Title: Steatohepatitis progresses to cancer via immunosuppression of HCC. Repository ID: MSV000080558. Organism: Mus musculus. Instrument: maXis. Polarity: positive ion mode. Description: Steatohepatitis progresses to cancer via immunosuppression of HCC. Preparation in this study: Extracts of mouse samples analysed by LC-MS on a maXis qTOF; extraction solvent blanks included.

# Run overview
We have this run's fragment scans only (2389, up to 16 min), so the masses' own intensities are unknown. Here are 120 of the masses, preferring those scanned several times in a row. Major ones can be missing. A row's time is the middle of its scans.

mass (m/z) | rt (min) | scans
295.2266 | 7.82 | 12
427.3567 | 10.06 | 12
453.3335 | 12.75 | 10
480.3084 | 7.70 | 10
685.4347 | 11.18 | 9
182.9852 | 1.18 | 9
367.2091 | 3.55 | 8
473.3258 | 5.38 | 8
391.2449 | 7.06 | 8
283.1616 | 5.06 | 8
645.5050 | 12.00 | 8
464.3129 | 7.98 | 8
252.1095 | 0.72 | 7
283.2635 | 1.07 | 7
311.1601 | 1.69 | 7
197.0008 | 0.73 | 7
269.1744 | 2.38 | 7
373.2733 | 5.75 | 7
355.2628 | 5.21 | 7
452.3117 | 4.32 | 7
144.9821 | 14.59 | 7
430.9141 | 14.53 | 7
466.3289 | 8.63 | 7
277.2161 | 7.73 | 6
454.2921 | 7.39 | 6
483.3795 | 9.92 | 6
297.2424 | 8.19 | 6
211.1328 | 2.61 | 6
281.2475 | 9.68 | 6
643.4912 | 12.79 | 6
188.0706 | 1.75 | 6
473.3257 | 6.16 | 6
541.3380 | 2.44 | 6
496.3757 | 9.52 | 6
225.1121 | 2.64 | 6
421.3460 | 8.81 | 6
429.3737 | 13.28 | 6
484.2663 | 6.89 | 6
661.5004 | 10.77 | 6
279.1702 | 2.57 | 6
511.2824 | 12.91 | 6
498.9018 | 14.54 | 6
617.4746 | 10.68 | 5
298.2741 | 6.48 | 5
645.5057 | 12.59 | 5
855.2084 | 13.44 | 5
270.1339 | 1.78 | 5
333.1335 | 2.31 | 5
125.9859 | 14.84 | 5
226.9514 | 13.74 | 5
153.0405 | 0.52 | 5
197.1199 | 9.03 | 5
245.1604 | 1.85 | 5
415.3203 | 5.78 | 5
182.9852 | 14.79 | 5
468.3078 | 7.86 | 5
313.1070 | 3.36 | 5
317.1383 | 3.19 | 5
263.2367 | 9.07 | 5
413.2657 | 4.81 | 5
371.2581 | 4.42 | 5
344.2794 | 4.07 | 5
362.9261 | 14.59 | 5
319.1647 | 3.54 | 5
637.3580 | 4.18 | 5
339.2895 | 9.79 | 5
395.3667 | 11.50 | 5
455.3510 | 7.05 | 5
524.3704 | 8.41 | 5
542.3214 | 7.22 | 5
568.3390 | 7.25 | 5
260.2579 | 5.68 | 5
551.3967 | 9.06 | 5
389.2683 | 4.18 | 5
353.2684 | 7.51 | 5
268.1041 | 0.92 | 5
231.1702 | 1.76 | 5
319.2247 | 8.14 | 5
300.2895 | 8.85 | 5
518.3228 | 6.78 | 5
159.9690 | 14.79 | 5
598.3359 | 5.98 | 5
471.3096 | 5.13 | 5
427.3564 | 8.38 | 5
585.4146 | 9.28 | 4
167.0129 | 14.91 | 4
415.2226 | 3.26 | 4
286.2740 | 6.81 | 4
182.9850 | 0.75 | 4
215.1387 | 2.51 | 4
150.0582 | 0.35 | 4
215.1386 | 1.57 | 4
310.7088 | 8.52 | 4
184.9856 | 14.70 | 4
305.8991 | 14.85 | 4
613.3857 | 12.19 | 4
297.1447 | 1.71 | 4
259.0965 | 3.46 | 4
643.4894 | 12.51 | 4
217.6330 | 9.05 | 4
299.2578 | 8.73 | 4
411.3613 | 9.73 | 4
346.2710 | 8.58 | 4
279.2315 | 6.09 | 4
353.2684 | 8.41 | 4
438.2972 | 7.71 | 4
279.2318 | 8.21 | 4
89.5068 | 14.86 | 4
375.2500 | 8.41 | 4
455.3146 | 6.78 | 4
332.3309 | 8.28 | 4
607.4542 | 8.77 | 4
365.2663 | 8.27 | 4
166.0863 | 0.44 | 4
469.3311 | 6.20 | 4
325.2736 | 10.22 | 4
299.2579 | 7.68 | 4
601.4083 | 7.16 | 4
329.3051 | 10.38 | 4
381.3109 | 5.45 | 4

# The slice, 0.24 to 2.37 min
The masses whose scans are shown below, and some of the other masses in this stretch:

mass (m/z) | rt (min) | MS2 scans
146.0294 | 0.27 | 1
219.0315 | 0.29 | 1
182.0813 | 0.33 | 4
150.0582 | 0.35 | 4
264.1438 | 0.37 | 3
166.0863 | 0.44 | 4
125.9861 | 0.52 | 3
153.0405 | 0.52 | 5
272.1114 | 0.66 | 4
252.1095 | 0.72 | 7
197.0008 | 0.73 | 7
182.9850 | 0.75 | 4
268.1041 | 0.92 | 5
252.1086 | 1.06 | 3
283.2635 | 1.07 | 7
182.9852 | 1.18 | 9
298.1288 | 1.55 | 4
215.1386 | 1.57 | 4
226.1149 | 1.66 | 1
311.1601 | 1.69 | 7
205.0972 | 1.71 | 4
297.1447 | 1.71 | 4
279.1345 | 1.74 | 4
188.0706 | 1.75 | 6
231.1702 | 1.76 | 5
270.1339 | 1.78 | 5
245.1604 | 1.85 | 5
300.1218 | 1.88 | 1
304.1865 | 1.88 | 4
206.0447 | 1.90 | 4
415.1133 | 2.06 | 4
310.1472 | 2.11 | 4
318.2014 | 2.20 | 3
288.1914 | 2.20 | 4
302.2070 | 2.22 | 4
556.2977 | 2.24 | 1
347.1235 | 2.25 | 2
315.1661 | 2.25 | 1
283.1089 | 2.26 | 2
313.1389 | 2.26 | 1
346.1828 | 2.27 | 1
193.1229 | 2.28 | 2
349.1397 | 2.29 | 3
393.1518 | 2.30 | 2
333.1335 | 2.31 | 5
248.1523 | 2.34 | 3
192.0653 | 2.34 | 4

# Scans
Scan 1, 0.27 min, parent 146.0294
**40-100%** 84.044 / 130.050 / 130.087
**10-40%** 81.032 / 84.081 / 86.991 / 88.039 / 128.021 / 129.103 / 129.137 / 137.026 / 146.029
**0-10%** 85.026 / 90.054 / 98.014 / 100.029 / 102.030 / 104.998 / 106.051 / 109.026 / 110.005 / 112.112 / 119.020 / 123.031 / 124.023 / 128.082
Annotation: Unassigned.

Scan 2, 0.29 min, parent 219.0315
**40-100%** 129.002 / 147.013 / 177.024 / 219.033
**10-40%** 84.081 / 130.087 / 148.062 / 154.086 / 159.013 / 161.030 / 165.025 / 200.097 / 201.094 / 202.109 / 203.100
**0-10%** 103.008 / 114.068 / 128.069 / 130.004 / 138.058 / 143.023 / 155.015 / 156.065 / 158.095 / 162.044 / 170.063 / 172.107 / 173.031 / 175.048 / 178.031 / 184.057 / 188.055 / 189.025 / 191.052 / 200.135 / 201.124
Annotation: Losses from the precursor: CH2O2 + H2O to 155.015.

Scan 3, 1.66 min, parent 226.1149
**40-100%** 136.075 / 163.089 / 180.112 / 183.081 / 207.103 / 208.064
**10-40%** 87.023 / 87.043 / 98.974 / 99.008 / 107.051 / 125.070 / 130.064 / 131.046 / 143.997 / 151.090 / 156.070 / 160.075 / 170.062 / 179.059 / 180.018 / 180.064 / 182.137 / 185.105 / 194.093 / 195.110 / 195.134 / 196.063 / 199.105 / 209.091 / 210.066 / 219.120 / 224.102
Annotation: Losses from the precursor: HCN to 199.105. By mass alone: 87.043 C4H7O2+.

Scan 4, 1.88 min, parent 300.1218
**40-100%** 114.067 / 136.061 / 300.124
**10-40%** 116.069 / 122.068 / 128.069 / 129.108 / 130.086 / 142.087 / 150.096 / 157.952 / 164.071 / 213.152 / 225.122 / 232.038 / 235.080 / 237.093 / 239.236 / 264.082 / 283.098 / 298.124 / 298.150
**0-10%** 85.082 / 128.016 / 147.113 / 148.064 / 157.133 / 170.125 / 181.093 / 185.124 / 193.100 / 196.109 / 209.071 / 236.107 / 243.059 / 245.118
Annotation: Losses from the precursor: CH2O2 + H2O to 236.107. By mass alone: 116.069 C5H10NO2+. Candidate ion formulas, none certain: C17H18NO4+, score 0.83.

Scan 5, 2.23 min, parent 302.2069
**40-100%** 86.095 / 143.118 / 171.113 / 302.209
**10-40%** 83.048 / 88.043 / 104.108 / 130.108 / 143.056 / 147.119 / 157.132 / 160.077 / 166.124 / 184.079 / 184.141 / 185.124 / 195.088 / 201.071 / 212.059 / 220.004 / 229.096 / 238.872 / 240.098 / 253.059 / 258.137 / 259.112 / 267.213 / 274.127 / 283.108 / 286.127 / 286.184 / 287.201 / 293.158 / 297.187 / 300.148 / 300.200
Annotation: The ion is C14H28N3O4+. This scan alone may not settle the call.

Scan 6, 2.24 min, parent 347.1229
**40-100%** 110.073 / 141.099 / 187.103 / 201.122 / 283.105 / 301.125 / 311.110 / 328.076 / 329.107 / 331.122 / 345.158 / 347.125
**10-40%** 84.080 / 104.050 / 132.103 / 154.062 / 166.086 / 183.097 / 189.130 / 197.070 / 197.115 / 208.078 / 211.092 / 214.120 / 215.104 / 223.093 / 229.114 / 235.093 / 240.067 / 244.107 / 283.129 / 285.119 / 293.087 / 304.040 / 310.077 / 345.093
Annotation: Losses from the precursor: CH2O2 + H2O to 283.105. Best ion formula, uncertain: C17H19N2O6+. This scan alone may not settle the call.

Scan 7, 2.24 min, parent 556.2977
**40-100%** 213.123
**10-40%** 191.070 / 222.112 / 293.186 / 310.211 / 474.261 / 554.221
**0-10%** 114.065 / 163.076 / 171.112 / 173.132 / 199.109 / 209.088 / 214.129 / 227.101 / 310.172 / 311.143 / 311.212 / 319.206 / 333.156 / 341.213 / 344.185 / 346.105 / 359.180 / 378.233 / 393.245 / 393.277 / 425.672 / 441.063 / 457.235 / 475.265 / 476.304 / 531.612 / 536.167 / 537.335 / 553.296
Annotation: Likely formula C25H41N5O9 ([M+H]+, ion C25H42N5O9+). This scan alone may not settle the call.

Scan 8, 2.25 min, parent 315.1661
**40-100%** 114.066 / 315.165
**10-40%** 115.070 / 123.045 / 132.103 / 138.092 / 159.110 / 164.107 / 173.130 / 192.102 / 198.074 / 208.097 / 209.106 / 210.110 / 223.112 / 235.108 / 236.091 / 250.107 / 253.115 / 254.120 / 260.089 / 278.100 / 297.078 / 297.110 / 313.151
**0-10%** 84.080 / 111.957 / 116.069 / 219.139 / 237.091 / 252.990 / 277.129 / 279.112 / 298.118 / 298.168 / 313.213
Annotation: By mass alone: 116.069 C5H10NO2+, 84.080 C5H10N+.

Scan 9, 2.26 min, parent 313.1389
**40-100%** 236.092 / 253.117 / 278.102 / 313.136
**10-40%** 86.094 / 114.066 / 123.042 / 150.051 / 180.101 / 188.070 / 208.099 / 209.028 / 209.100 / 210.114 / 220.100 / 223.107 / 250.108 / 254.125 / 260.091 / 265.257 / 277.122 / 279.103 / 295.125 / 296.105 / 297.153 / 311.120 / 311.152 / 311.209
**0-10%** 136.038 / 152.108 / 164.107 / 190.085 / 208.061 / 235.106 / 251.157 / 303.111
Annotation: Losses from the precursor: H2O + NH3 to 278.102, C2H4O2 to 253.117. Best ion formula, uncertain: C14H21N2O6+.

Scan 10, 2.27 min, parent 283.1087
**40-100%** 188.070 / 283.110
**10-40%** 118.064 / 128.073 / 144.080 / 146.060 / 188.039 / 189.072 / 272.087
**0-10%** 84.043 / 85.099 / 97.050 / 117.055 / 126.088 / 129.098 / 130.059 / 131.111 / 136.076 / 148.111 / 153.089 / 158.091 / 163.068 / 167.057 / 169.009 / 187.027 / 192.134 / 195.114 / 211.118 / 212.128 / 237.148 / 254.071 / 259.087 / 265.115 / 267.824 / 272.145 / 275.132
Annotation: Likely formula C16H14N2O3 ([M+H]+, ion C16H15N2O3+).

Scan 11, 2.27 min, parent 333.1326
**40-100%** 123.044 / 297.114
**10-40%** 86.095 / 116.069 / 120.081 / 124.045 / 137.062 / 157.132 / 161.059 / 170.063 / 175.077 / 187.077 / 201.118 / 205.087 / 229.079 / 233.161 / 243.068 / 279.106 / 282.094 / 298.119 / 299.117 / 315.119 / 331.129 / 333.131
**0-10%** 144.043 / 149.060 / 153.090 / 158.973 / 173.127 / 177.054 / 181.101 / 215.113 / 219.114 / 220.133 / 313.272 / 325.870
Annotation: Losses from the precursor: C6H10O4 to 187.077. By mass alone: 86.095 C5H12N+. Often a marker: 86.095 (leucine or isoleucine immonium); isomers are possible.

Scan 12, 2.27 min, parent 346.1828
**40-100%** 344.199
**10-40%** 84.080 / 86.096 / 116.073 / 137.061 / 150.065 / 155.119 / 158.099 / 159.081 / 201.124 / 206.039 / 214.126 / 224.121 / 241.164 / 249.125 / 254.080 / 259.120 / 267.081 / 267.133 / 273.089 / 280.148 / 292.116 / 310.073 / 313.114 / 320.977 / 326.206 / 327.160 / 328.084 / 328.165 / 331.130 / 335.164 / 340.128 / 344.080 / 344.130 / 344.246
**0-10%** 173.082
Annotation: By mass alone: 86.096 C5H12N+, 84.080 C5H10N+. Often a marker: 86.096 (leucine or isoleucine immonium); isomers are possible.

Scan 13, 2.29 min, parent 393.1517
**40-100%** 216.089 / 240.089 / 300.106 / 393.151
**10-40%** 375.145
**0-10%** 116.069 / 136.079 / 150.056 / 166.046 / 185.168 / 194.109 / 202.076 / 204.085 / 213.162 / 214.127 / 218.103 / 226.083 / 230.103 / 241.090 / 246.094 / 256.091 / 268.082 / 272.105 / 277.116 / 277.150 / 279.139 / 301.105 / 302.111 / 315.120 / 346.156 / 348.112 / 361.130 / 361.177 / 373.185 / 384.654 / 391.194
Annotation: [M+H]+ of C16H20N6O6; best candidate, uncertain: COC(=O)NC(C(=O)OC)C(O)Cc1c(C)nc2n(C)c3nc[nH]c3c(=O)n12.
Structure candidates for C16H20N6O6 [M+H]+, most likely first:
  COC(=O)NC(C(=O)OC)C(O)Cc1c(C)nc2n(C)c3nc[nH]c3c(=O)n12 (0.61)
  COC(=O)NC(CC(O)c1c(C)nc2n(C)c3nc[nH]c3c(=O)n12)C(=O)OC (in silico) (0.03)
  none of these (0.36)

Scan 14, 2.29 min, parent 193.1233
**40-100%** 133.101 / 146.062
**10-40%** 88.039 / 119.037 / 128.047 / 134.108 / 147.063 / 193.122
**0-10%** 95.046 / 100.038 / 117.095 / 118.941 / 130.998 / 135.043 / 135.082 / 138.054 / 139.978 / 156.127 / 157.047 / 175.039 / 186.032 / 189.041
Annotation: Losses from the precursor: C2H4O2 to 133.101. The ion is C12H17O2+. This scan alone may not settle the call.

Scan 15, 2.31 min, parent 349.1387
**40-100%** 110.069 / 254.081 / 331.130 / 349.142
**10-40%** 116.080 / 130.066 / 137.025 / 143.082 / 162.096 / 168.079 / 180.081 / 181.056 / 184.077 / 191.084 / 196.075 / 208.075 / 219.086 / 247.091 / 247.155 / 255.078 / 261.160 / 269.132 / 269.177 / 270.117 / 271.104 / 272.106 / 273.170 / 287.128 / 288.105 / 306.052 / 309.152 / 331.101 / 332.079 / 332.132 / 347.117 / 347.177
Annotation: Losses from the precursor: H2O to 331.130. Best ion formula, uncertain: C17H21N2O6+. This scan alone may not settle the call.

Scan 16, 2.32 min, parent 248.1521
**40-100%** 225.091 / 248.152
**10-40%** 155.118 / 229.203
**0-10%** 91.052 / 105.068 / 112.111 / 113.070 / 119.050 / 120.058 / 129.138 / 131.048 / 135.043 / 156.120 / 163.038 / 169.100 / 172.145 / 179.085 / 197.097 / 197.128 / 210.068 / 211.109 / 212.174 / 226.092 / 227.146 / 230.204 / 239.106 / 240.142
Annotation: By mass alone: 129.138 C7H17N2+, 112.111 C7H14N+.

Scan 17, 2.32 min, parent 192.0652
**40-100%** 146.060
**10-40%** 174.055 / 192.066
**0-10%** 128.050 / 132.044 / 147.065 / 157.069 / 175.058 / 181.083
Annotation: Losses from the precursor: H2O to 174.055, CH2O2 to 146.060. [M+H]+ of C10H9NO3, probably (2-oxo-2,3-dihydro-1H-indol-3-yl)acetic acid, O=C(O)CC1C(O)=Nc2ccccc21.
Structure candidates for C10H9NO3 [M+H]+, most likely first:
  (2-oxo-2,3-dihydro-1H-indol-3-yl)acetic acid, O=C(O)CC1C(O)=Nc2ccccc21 (0.78)
  4-hydroxy-1,2-dihydroquinoline-2-carboxylic acid, O=C(O)C1C=C(O)c2ccccc2N1 (0.03)
  none of these (0.19)

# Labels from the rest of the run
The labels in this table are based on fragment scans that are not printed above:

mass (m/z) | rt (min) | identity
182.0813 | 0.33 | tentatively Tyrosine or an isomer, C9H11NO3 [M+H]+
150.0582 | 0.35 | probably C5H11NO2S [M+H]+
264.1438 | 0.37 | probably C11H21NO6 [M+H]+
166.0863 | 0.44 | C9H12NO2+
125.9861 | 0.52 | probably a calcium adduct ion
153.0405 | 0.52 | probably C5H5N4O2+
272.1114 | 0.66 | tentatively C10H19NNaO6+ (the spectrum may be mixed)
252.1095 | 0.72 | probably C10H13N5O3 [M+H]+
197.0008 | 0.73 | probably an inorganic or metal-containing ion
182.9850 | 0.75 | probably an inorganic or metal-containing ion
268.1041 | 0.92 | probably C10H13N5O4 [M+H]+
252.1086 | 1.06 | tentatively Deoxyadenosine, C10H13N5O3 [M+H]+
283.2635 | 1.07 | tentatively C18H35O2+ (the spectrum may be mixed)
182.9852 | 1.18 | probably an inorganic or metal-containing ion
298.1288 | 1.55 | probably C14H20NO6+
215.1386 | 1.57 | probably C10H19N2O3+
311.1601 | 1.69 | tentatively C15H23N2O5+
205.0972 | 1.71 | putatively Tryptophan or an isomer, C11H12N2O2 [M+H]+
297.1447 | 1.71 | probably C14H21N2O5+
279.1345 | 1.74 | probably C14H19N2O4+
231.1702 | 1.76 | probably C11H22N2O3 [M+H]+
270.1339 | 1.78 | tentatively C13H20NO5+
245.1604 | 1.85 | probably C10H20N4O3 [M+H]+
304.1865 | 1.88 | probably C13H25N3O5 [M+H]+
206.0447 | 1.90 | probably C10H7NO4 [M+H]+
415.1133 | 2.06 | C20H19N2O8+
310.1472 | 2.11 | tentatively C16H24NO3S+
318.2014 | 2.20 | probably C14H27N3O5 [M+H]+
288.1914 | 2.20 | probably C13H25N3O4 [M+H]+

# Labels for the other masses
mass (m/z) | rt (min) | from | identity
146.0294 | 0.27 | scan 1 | no label
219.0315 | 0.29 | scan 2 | no label
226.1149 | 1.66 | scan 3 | no label
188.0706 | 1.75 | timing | probably [M+H-NH3]+ of the molecule that gives 205.0972 (putatively Tryptophan or an isomer)
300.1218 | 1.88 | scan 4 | no label
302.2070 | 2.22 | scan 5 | probably C14H28N3O4+
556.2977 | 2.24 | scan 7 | probably C25H41N5O9 [M+H]+
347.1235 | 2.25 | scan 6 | tentatively C17H19N2O6+
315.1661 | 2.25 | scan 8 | no label
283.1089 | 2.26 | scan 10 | probably C16H14N2O3 [M+H]+
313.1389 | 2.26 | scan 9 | tentatively C14H21N2O6+
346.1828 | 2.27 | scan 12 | no label
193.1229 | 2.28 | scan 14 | probably C12H17O2+
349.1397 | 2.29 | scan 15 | tentatively C17H21N2O6+
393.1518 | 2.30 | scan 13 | tentatively COC(=O)NC(C(=O)OC)C(O)Cc1c(C)nc2n(C)c3nc[nH]c3c(=O)n12, C16H20N6O6 [M+H]+
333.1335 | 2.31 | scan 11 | no label
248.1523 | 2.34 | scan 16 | no label
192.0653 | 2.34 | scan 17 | likely (2-oxo-2,3-dihydro-1H-indol-3-yl)acetic acid, C10H9NO3 [M+H]+

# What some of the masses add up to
- At 1.71 min, 2 masses probably come from one molecule, putatively Tryptophan or an isomer (C11H12N2O2): 205.0972 [M+H]+ and 188.0706 [M+H-NH3]+.